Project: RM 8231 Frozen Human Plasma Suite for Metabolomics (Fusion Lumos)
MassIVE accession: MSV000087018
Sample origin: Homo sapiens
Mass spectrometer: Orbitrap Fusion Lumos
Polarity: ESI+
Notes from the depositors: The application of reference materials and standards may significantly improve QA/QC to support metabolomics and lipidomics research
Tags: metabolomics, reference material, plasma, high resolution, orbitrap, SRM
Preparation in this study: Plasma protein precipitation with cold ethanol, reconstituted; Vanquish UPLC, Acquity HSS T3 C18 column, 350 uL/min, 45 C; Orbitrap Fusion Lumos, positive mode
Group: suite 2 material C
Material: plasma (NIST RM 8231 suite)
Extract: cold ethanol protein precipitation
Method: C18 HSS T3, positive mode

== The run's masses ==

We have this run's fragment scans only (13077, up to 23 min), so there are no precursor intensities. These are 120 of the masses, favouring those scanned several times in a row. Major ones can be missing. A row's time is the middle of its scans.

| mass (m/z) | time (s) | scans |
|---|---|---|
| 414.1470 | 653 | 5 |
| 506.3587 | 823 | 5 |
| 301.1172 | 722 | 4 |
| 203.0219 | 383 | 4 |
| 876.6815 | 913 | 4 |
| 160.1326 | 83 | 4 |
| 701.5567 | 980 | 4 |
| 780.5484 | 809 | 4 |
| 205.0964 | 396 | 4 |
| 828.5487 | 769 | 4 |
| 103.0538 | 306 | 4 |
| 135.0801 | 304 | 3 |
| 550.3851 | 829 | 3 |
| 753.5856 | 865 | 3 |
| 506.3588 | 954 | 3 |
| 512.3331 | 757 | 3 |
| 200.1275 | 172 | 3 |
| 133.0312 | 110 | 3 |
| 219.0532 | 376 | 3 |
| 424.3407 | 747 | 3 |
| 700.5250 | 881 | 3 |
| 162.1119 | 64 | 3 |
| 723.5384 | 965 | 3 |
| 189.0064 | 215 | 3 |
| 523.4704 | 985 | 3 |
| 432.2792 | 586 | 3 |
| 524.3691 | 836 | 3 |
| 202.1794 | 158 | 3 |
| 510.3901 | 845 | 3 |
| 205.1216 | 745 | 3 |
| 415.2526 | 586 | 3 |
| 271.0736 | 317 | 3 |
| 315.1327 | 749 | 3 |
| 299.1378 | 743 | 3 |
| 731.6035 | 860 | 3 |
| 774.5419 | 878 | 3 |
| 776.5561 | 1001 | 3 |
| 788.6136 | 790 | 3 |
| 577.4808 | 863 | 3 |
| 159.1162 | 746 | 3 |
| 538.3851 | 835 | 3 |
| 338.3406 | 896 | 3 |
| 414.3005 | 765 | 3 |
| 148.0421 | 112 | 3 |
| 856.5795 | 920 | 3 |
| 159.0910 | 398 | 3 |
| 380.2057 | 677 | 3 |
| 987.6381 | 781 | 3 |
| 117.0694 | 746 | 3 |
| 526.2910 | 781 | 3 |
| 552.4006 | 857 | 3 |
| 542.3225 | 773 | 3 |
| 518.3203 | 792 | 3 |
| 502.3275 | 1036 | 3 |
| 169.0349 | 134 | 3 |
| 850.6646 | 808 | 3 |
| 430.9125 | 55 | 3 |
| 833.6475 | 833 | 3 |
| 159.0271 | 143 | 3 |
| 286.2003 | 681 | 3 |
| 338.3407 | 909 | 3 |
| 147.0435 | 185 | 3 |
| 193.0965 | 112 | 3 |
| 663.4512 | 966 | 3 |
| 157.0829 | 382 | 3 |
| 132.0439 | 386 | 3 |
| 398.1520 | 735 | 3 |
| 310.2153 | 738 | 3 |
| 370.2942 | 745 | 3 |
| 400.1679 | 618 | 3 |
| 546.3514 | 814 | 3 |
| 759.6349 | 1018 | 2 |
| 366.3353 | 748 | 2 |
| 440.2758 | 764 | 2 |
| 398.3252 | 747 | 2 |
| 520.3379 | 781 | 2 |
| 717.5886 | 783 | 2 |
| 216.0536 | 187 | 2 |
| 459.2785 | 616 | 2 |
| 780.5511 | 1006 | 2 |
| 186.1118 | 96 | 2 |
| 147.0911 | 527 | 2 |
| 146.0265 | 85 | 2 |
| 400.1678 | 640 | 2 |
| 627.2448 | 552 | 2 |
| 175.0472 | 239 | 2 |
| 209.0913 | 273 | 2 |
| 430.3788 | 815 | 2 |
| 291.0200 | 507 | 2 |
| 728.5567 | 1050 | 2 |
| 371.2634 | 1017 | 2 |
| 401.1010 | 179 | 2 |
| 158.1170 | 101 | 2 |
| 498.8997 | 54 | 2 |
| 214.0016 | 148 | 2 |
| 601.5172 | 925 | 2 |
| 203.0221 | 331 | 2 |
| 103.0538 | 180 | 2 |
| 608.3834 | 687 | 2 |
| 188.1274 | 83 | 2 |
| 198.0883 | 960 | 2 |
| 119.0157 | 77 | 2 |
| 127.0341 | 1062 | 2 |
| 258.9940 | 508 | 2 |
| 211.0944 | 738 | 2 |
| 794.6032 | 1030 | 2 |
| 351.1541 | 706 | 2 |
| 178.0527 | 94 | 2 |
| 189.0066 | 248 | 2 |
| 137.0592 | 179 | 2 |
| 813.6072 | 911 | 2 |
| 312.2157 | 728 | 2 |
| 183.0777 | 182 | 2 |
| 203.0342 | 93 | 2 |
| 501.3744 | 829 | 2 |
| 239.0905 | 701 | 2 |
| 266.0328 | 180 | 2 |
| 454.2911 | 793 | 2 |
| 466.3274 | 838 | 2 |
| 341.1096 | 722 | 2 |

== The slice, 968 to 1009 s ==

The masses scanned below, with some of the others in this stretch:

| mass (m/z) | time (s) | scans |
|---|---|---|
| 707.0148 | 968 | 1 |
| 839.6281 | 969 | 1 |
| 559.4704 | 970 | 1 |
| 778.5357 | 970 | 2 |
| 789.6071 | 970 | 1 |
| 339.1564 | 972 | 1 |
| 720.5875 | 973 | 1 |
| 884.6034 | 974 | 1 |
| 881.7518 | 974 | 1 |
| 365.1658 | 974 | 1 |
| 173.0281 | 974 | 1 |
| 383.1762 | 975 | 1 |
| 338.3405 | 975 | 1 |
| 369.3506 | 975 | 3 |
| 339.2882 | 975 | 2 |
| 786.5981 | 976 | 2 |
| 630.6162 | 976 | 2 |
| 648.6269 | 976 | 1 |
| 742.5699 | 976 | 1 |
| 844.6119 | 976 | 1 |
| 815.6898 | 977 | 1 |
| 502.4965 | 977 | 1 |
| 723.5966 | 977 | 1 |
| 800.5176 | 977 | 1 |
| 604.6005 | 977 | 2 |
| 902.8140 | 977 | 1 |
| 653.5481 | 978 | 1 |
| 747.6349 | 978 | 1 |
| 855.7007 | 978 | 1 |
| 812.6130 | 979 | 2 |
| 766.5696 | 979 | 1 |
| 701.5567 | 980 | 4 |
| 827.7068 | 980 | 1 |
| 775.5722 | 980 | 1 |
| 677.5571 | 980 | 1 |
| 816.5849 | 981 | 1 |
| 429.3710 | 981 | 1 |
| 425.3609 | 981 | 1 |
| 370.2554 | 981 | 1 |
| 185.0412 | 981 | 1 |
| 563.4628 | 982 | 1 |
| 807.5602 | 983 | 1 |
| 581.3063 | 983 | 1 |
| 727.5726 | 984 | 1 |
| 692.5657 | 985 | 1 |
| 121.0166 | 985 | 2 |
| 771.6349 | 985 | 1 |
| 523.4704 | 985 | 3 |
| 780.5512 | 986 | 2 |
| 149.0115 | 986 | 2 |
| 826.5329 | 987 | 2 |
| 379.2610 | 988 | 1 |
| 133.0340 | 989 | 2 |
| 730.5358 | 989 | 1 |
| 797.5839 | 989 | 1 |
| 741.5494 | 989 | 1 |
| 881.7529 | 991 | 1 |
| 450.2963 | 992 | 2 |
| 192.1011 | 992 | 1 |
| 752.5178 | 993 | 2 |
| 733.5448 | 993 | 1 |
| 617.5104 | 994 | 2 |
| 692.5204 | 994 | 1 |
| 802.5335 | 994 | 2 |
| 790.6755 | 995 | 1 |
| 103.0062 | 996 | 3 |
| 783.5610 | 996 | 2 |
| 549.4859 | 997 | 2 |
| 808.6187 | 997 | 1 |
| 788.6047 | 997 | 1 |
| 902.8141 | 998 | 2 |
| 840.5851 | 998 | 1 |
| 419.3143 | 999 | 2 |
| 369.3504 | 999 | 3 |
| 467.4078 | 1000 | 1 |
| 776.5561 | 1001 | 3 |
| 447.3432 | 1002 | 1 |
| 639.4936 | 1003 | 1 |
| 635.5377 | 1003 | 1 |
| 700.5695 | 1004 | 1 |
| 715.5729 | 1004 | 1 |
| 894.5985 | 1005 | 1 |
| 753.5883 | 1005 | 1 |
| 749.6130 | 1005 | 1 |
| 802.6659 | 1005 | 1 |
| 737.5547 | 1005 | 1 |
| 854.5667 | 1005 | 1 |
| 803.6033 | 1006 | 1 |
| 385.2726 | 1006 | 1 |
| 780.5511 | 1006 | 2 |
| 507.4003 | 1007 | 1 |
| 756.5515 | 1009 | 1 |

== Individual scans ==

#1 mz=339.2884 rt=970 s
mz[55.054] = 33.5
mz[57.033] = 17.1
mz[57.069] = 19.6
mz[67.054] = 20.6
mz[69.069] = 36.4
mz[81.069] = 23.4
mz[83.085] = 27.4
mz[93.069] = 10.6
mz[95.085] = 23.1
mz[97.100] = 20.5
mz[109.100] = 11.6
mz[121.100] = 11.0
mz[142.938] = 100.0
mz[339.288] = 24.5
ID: The ion is C21H39O3+. Likely class: Glycerolipids. Possibly formed in the source.
Annotated peaks:
  339.288 = C21H39O3+ precursor
  121.100 = C9H13+
  109.100 = C8H13+
  97.100 = C7H13+
  95.085 = C7H11+
  93.069 = C7H9+
  83.085 = C6H11+
  81.069 = C6H9+
  69.069 = C5H9+
  67.054 = C5H7+
  57.069 = C4H9+
  57.033 = C3H5O+
  55.054 = C4H7+

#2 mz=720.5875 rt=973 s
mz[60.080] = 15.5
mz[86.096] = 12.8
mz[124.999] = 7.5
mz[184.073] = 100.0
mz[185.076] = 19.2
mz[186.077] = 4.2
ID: Lipid: PC O-32:0 (C40H82NO7P, [M+H]+).
Annotated peaks:
  184.073 = C5H15NO4P+
  124.999 = C2H6O4P+
  86.096 = C5H12N+
  60.080 = C3H10N+

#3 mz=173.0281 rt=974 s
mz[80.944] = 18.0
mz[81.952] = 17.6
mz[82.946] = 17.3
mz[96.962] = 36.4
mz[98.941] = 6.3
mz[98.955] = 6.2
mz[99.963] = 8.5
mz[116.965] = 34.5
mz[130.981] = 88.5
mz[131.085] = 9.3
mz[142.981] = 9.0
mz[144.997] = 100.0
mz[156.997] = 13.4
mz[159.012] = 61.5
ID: Reads as inorganic or metal-containing ion. A better scan would help confirm this.

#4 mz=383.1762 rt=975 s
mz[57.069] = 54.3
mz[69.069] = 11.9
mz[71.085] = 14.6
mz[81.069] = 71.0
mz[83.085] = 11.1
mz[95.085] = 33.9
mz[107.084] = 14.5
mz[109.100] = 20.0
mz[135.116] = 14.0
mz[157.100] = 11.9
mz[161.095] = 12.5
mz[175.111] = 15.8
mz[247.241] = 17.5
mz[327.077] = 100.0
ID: Small ions: 157.100 C12H13+, 135.116 C10H15+, 109.100 C8H13+, 107.084 C8H11+, 95.085 C7H11+, 83.085 C6H11+, 81.069 C6H9+, 71.085 C5H11+, 69.069 C5H9+, 57.069 C4H9+.

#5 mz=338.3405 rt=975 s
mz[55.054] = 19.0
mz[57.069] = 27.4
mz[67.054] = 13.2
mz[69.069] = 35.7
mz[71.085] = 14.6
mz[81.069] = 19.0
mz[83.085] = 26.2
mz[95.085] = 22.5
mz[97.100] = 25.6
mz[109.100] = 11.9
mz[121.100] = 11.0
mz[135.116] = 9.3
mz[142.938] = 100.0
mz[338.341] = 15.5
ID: The ion is C22H44NO+. Likely class: Fatty Acyls.
Annotated peaks:
  338.341 = C22H44NO+ precursor
  135.116 = C10H15+
  121.100 = C9H13+
  109.100 = C8H13+
  97.100 = C7H13+
  95.085 = C7H11+
  83.085 = C6H11+
  81.069 = C6H9+
  71.085 = C5H11+
  69.069 = C5H9+
  67.054 = C5H7+
  57.069 = C4H9+
  55.054 = C4H7+

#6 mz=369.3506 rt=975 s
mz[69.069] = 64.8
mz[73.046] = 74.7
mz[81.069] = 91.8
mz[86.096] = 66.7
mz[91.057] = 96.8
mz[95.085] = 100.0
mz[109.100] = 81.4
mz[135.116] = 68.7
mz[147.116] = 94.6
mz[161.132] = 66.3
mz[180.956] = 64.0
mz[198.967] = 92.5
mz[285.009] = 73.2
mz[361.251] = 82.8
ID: Small ions: 161.132 C12H17+, 147.116 C11H15+, 135.116 C10H15+, 109.100 C8H13+, 95.085 C7H11+, 86.096 C5H12N+, 81.069 C6H9+, 69.069 C5H9+.

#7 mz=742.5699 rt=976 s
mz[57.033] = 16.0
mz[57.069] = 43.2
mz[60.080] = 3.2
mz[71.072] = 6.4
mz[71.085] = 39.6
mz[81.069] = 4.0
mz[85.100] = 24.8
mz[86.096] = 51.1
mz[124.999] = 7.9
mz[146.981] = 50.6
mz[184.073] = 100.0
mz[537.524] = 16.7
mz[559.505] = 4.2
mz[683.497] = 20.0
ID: Comes out with scan 2, and together they fit one molecule, C40H82NO7P, as [M+H]+ there and [M+Na]+ here. That would make the ion C40H82NNaO7P+.
Annotated peaks:
  559.505 = C37H67O3+
  537.524 = C38H67N+•
  146.981 = C2H5NaO4P+
  86.096 = C5H12N+
  85.100 = C6H13+
  81.069 = C6H9+
  71.085 = C5H11+
  57.069 = C4H9+
  57.033 = C3H5O+

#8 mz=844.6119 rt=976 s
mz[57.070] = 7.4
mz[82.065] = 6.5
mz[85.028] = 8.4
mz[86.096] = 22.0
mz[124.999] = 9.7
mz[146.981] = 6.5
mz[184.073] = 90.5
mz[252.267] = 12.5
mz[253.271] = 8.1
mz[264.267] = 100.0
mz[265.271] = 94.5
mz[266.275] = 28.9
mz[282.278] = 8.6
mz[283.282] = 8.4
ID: Small ions: 86.096 C5H12N+, 85.028 C4H5O2+, 82.065 C5H8N+, 57.070 C4H9+.

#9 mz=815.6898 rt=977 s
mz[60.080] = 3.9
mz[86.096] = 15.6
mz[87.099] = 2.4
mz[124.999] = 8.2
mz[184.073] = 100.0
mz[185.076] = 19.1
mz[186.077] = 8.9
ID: Likely the lipid SM 42:2;O2 (C47H93N2O6P, [M+H]+). The selected precursor is its M+2 isotope peak.

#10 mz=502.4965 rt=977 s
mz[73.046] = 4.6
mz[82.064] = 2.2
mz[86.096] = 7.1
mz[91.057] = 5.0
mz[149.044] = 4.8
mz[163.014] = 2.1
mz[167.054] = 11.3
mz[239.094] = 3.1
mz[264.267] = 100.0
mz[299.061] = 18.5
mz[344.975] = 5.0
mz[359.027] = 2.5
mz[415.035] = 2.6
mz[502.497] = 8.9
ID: A weak lead: Cer 34:1;O2, C34H67NO3, [M+H-2H2O]+.
Annotated peaks:
  502.497 = C34H64NO+ precursor
  264.267 = C18H34N+
  86.096 = C5H12N+

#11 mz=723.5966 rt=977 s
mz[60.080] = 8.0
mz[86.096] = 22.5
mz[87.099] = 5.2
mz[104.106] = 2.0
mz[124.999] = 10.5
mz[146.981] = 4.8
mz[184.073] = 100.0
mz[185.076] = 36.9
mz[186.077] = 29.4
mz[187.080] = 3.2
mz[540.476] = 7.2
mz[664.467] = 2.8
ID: Small ions: 86.096 C5H12N+, 60.080 C3H10N+.

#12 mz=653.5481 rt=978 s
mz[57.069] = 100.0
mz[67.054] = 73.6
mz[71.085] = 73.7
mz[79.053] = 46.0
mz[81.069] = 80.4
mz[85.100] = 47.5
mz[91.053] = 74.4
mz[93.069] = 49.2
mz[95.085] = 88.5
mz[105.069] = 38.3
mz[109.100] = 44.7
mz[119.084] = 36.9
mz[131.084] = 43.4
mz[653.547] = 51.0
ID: C43H73O4+; most likely C43H74O5 as [M+H-H2O]+. No structure assigned. Likely class: Glycerolipids.
Annotated peaks:
  653.547 = C43H73O4+ precursor
  131.084 = C10H11+
  119.084 = C9H11+
  109.100 = C8H13+
  105.069 = C8H9+
  95.085 = C7H11+
  93.069 = C7H9+
  91.053 = C7H7+
  85.100 = C6H13+
  81.069 = C6H9+
  79.053 = C6H7+
  71.085 = C5H11+
  67.054 = C5H7+
  57.069 = C4H9+

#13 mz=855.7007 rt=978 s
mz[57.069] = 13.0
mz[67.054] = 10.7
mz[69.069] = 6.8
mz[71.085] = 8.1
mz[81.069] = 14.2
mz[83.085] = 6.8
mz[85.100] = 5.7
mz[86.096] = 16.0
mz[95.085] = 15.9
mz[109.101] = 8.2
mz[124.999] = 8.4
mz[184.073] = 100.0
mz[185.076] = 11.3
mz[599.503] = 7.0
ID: A weak lead: PC O-42:3, C50H96NO7P, [M+H]+. The selected precursor is its M+1 isotope peak.

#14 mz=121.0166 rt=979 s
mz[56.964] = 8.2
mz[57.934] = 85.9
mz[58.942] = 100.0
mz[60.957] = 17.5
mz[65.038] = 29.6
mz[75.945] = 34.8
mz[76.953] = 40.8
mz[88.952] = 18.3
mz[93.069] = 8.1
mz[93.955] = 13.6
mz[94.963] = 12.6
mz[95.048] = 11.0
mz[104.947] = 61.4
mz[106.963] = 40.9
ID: Reads as inorganic or metal-containing ion.

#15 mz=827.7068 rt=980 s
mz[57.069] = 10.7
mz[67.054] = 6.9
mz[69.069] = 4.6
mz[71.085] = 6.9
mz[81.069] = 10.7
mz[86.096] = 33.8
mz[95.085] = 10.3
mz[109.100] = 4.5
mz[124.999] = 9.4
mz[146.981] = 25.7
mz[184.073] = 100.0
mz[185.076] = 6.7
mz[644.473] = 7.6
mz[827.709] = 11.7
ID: Small ions: 95.085 C7H11+, 86.096 C5H12N+, 81.069 C6H9+, 71.085 C5H11+, 67.054 C5H7+, 57.069 C4H9+.

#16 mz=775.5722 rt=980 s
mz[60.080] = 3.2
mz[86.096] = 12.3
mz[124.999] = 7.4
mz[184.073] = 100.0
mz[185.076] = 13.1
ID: C45H80N2O6P+; most likely C45H79N2O6P as [M+H]+. No structure assigned.
Annotated peaks:
  184.073 = C5H15NO4P+
  124.999 = C2H6O4P+
  86.096 = C5H12N+

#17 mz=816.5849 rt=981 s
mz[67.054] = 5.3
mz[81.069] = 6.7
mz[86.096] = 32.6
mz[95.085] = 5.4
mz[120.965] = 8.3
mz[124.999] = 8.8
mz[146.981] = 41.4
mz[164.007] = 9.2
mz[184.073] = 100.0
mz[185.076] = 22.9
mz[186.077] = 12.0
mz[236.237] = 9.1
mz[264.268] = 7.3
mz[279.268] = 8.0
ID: Ion formula probably C46H84NNaO7P+. Likely class: Glycerophospholipids.
Annotated peaks:
  236.237 = C16H30N+
  164.007 = C2H8NNaO4P+
  146.981 = C2H5NaO4P+
  95.085 = C7H11+
  86.096 = C5H12N+
  81.069 = C6H9+
  67.054 = C5H7+

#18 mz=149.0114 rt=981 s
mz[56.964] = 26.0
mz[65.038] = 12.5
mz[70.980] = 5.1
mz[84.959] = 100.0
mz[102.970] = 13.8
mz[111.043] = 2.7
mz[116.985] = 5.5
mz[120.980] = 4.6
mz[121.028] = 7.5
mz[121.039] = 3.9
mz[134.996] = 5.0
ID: Probably not a sample metabolite as such: calcium adduct ion, CaC3H9O4+. A better scan would help confirm this.

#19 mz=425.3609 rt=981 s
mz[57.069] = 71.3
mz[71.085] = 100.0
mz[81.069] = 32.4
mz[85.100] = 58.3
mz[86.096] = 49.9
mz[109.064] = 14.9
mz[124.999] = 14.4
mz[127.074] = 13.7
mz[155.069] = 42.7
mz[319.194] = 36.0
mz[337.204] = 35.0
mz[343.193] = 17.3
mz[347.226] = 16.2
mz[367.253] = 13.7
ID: Small ions: 155.069 C8H11O3+, 127.074 C7H11O2+, 109.064 C7H9O+, 86.096 C5H12N+, 85.100 C6H13+, 81.069 C6H9+, 71.085 C5H11+, 57.069 C4H9+.

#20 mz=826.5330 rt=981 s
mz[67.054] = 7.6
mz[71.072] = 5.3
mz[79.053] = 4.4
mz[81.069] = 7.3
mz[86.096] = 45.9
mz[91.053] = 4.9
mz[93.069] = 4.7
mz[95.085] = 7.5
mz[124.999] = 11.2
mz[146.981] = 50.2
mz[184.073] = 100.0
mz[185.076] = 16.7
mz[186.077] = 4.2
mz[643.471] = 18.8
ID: Ion formula probably C46H78NNaO8P+. Likely class: Glycerophospholipids.
Annotated peaks:
  146.981 = C2H5NaO4P+
  95.085 = C7H11+
  93.069 = C7H9+
  91.053 = C7H7+
  86.096 = C5H12N+
  81.069 = C6H9+
  79.053 = C6H7+
  67.054 = C5H7+

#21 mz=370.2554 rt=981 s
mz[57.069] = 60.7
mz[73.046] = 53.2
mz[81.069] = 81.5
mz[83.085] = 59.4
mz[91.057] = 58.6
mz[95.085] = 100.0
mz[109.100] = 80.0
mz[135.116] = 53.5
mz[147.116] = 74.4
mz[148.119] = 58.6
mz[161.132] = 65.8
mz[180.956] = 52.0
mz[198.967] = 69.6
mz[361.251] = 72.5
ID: Small ions: 161.132 C12H17+, 147.116 C11H15+, 135.116 C10H15+, 109.100 C8H13+, 95.085 C7H11+, 83.085 C6H11+, 81.069 C6H9+, 57.069 C4H9+.

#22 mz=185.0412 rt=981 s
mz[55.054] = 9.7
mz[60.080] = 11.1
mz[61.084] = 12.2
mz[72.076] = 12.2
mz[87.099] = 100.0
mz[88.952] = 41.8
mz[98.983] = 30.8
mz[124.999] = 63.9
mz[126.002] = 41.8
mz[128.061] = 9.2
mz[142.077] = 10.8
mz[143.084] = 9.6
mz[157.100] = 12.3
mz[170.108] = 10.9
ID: Ion formula probably C6H10NaO5+. The call may need more than this one scan. Much of the strong signal is not assigned to this ion.

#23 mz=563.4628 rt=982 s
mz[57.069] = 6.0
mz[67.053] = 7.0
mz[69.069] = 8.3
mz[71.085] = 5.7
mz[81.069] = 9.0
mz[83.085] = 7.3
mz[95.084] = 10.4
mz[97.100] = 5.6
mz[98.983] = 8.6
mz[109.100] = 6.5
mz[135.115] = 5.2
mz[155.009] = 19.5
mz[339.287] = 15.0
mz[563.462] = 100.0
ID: Ion formula probably C35H63O5+. A better scan would help confirm this.
Annotated peaks:
  563.462 = C35H63O5+ precursor
  339.287 = C21H39O3+
  135.115 = C10H15+
  109.100 = C8H13+
  97.100 = C7H13+
  95.084 = C7H11+
  83.085 = C6H11+
  81.069 = C6H9+
  71.085 = C5H11+
  69.069 = C5H9+
  67.053 = C5H7+
  57.069 = C4H9+

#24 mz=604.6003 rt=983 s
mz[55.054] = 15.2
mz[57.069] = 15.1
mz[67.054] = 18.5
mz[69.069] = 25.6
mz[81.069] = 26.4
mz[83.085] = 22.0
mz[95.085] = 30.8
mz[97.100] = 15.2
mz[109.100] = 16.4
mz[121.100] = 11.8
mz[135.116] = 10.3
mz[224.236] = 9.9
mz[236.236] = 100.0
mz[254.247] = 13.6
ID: Likely the lipid Cer 40:1;O2 (C40H79NO3, [M+H-H2O]+).
Annotated peaks:
  254.247 = C16H32NO+
  236.236 = C16H30N+
  224.236 = C15H30N+
  135.116 = C10H15+
  121.100 = C9H13+
  109.100 = C8H13+
  97.100 = C7H13+
  95.085 = C7H11+
  83.085 = C6H11+
  81.069 = C6H9+
  69.069 = C5H9+
  67.054 = C5H7+
  57.069 = C4H9+
  55.054 = C4H7+

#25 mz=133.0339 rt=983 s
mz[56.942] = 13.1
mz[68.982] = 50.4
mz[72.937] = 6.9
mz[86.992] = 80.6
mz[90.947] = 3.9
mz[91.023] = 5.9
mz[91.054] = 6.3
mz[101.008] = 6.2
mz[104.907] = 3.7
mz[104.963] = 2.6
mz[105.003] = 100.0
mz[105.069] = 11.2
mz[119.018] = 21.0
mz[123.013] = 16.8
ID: Probably not a sample metabolite as such: magnesium adduct ion, MgC3H9O4+.

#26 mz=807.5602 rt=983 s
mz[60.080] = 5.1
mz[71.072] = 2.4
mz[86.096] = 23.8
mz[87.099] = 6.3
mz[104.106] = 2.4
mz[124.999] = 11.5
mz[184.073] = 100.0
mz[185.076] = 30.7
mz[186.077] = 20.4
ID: Small ions: 86.096 C5H12N+, 60.080 C3H10N+.

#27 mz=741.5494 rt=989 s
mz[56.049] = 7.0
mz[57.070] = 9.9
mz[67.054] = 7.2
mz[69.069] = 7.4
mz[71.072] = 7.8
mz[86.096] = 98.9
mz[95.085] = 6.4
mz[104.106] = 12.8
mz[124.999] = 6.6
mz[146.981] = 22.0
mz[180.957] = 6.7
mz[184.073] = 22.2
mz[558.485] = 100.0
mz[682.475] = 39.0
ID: C39H79N2NaO7P+; most likely C39H79N2O7P as [M+Na]+. No structure assigned. Likely class: Sphingolipids.
Annotated peaks:
  682.475 = C36H70NNaO7P+ (loss of C3H9N)
  558.485 = C36H64NO3+
  146.981 = C2H5NaO4P+
  104.106 = C5H14NO+
  95.085 = C7H11+
  86.096 = C5H12N+
  69.069 = C5H9+
  67.054 = C5H7+
  57.070 = C4H9+
  56.049 = C3H6N+

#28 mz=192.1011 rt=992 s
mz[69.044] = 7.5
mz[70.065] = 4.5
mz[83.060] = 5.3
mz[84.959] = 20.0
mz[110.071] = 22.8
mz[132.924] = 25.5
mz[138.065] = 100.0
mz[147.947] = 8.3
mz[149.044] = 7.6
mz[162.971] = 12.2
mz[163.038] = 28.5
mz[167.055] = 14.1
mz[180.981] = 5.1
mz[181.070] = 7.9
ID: Ion formula probably C11H14NO2+. The call may need more than this one scan. Much of the strong signal is not assigned to this ion.

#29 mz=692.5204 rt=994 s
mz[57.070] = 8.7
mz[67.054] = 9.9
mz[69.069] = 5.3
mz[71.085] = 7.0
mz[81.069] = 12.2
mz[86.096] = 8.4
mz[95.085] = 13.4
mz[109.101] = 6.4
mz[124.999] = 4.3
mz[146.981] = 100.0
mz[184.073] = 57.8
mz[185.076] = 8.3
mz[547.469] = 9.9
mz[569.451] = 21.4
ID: Ion formula probably C37H75NO8P+.
Annotated peaks:
  569.451 = C30H66O7P+ (loss of C7H9NO)
  547.469 = C35H63O4+
  184.073 = C5H15NO4P+
  124.999 = C2H6O4P+
  109.101 = C8H13+
  95.085 = C7H11+
  86.096 = C5H12N+
  81.069 = C6H9+
  71.085 = C5H11+
  69.069 = C5H9+
  67.054 = C5H7+
  57.070 = C4H9+

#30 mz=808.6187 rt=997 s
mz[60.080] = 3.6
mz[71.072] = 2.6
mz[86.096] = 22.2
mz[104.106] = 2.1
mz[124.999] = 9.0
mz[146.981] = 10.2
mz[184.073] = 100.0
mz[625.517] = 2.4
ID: Ion formula probably C47H87NO7P+.
Annotated peaks:
  184.073 = C5H15NO4P+
  124.999 = C2H6O4P+
  86.096 = C5H12N+

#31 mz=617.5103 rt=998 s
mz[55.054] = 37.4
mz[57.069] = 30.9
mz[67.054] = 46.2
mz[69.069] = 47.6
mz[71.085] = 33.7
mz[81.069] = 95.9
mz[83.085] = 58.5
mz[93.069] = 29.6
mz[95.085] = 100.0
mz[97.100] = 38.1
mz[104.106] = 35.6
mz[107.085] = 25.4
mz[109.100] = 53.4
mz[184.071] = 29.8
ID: Ion formula probably C39H69O5+. A better scan would help confirm this.
Annotated peaks:
  109.100 = C8H13+
  107.085 = C8H11+
  97.100 = C7H13+
  95.085 = C7H11+
  93.069 = C7H9+
  83.085 = C6H11+
  81.069 = C6H9+
  71.085 = C5H11+
  69.069 = C5H9+
  67.054 = C5H7+
  57.069 = C4H9+
  55.054 = C4H7+

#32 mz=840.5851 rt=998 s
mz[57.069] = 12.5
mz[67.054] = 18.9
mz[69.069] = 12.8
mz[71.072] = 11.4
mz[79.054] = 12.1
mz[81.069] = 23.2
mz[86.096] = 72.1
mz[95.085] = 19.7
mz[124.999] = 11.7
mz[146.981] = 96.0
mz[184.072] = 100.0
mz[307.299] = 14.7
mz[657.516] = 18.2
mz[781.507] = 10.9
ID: Ion formula probably C48H84NNaO7P+. Likely class: Glycerophospholipids.
Annotated peaks:
  781.507 = C45H75NaO7P+ (loss of C3H9N)
  146.981 = C2H5NaO4P+
  95.085 = C7H11+
  86.096 = C5H12N+
  81.069 = C6H9+
  79.054 = C6H7+
  69.069 = C5H9+
  67.054 = C5H7+
  57.069 = C4H9+

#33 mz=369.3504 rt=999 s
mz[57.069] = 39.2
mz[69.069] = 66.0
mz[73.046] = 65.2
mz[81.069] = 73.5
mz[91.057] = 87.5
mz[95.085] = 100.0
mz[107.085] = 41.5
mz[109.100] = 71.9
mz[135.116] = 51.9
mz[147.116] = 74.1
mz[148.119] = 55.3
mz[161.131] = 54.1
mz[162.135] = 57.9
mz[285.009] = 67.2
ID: The ion is C27H45+. A better scan would help confirm this.
Structure candidates, most likely first:
  0.09 Cholesterol, CC(C)CCCC(C)C1CCC2C3CC=C4CC(O)CCC4(C)C3CCC12C as [M+H-H2O]+
  0.05 9,10-seco-5,7,10(19)-cholestatriene, C=C1CCCCC1=CC=C1CCCC2(C)C1CCC2C(C)CCCC(C)C as [M+H]+
  0.04 Cholestan-3-One, CC(C)CCCC(C)C1CCC2C3CCC4CC(=O)CCC4(C)C3CCC12C as [M+H-H2O]+
  0.82 something else
Annotated peaks:
  161.131 = C12H17+
  147.116 = C11H15+
  135.116 = C10H15+
  109.100 = C8H13+
  107.085 = C8H11+
  95.085 = C7H11+
  81.069 = C6H9+
  69.069 = C5H9+
  57.069 = C4H9+

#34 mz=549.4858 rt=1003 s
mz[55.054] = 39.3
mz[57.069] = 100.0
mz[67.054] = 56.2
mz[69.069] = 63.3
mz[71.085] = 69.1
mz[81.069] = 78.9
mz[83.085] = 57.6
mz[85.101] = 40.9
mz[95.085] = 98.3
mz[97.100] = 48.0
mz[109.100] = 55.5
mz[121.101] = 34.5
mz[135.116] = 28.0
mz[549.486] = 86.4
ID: Small ions: 135.116 C10H15+, 121.101 C9H13+, 109.100 C8H13+, 97.100 C7H13+, 95.085 C7H11+, 85.101 C6H13+, 83.085 C6H11+, 81.069 C6H9+, 71.085 C5H11+, 69.069 C5H9+, 67.054 C5H7+, 57.069 C4H9+, 55.054 C4H7+.

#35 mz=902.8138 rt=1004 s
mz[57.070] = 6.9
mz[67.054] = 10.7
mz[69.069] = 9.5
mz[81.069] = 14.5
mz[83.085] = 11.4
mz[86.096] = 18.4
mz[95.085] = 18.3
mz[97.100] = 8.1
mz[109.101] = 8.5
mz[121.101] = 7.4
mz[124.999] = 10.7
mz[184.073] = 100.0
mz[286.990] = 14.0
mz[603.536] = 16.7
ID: Small ions: 121.101 C9H13+, 109.101 C8H13+, 97.100 C7H13+, 95.085 C7H11+, 86.096 C5H12N+, 83.085 C6H11+, 81.069 C6H9+, 69.069 C5H9+, 67.054 C5H7+, 57.070 C4H9+.

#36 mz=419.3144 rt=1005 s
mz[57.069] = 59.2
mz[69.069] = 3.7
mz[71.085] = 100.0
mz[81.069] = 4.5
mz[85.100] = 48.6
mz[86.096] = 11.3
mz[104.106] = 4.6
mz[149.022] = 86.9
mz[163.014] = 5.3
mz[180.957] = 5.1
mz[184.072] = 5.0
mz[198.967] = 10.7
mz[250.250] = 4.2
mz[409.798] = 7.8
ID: Small ions: 86.096 C5H12N+, 85.100 C6H13+, 71.085 C5H11+, 57.069 C4H9+.

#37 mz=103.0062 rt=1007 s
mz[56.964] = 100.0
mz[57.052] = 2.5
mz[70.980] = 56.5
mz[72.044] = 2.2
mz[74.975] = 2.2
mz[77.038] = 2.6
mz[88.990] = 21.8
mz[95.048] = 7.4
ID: Probably not a sample metabolite as such: calcium adduct ion, CaC2H7O2+.

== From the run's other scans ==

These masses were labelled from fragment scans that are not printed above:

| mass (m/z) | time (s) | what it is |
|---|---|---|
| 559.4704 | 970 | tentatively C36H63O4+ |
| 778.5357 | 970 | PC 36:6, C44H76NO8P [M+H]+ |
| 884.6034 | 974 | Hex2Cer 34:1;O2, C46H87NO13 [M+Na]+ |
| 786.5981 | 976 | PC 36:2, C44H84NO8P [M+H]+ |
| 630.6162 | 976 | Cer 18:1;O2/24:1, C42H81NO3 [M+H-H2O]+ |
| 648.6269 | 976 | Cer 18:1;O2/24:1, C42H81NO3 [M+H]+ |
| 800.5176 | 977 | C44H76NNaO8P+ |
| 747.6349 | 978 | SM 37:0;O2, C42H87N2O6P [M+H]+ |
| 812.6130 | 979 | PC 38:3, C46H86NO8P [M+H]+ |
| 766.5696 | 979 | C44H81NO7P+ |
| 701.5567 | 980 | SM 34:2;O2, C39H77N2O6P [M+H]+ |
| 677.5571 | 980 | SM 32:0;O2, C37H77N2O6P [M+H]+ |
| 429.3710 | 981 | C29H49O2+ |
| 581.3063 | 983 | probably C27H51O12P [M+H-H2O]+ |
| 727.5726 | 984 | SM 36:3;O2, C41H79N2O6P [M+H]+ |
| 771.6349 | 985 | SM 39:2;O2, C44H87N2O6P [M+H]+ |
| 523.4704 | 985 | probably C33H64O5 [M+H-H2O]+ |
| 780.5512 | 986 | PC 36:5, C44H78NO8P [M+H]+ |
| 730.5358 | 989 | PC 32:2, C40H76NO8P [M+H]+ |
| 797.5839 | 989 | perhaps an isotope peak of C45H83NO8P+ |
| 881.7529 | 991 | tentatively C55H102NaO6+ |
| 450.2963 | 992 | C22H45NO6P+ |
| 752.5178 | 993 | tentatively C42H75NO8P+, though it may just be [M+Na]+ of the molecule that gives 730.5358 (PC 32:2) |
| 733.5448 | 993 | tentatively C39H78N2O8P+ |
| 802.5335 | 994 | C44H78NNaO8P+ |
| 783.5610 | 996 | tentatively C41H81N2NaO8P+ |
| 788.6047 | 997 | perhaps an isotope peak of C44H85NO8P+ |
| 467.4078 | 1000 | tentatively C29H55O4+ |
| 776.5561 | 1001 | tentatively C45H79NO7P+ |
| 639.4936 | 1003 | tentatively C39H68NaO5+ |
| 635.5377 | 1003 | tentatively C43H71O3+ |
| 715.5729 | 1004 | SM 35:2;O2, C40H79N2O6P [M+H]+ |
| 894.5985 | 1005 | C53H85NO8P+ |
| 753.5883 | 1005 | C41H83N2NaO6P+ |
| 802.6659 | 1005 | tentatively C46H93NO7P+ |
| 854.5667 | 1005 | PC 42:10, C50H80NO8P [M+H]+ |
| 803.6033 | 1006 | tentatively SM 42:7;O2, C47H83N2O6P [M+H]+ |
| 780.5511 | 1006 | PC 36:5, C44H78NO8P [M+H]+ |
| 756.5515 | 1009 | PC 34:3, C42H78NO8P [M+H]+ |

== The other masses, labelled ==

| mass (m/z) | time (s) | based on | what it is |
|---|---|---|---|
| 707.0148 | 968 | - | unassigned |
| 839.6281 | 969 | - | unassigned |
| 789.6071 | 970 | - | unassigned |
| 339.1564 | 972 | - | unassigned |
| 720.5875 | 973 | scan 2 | PC O-32:0, C40H82NO7P [M+H]+ |
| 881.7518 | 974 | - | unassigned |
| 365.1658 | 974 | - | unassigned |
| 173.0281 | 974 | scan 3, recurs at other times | probably an inorganic or metal-containing ion (perhaps background, or a peak's tail) |
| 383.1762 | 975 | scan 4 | unassigned |
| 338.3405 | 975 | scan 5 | C22H44NO+ |
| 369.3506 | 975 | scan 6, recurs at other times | unassigned (perhaps background, or a peak's tail) |
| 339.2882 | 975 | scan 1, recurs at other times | C21H39O3+ (perhaps background, or a peak's tail) |
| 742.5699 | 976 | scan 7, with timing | probably [M+Na]+ of the molecule that gives 720.5875 (PC O-32:0) |
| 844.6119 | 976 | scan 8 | unassigned |
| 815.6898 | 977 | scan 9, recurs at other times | perhaps an isotope peak of C47H94N2O6P+ (perhaps background, or a peak's tail) |
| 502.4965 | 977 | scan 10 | tentatively Cer 34:1;O2, C34H67NO3 [M+H-2H2O]+ |
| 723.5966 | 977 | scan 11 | unassigned |
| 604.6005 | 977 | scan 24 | likely Cer 40:1;O2, C40H79NO3 [M+H-H2O]+ |
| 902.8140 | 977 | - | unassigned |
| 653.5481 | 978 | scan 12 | probably C43H74O5 [M+H-H2O]+ |
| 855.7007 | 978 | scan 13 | perhaps an isotope peak of C50H97NO7P+ |
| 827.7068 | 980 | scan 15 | unassigned |
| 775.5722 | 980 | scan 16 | probably C45H79N2O6P [M+H]+ |
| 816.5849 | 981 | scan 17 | tentatively C46H84NNaO7P+ |
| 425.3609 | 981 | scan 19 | unassigned |
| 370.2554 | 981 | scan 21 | unassigned |
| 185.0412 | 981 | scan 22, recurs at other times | tentatively C6H10NaO5+ (the spectrum may be mixed) (perhaps background, or a peak's tail) |
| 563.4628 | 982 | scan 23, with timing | tentatively C35H63O5+, though it may just be [M+Na]+ of the molecule that gives 523.4704 (C33H64O5) |
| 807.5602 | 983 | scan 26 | unassigned |
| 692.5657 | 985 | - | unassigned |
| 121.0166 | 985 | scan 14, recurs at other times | probably an inorganic or metal-containing ion (perhaps background, or a peak's tail) |
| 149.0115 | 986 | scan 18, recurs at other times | probably a calcium adduct ion (perhaps background, or a peak's tail) |
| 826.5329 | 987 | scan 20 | tentatively C46H78NNaO8P+ |
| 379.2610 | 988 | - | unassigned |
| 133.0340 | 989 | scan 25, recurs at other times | probably a magnesium adduct ion (perhaps background, or a peak's tail) |
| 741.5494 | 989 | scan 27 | probably C39H79N2O7P [M+Na]+ |
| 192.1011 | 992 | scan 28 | tentatively C11H14NO2+ (the spectrum may be mixed) |
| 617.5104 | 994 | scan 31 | tentatively C39H69O5+ |
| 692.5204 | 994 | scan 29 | tentatively C37H75NO8P+ |
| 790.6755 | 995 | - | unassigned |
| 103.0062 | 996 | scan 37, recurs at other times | probably a calcium adduct ion (perhaps background, or a peak's tail) |
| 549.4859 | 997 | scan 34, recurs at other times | unassigned (perhaps background, or a peak's tail) |
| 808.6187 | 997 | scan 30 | tentatively C47H87NO7P+ |
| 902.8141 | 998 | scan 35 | unassigned |
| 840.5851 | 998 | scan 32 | tentatively C48H84NNaO7P+ |
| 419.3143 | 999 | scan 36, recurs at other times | unassigned (perhaps background, or a peak's tail) |
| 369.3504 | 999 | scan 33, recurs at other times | probably C27H45+ (perhaps background, or a peak's tail) |
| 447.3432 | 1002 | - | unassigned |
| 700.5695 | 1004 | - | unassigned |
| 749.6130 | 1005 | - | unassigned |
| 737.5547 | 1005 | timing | probably [M+Na]+ of the molecule that gives 715.5729 (SM 35:2;O2) |
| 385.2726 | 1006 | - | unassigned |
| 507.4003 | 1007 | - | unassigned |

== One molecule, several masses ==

- At 973 s, 2 masses probably come from one molecule, PC O-32:0 (C40H82NO7P): 720.5875 [M+H]+ and 742.5699 [M+Na]+.
- At 1004 s, 2 masses probably come from one molecule, SM 35:2;O2 (C40H79N2O6P): 715.5729 [M+H]+ and 737.5547 [M+Na]+.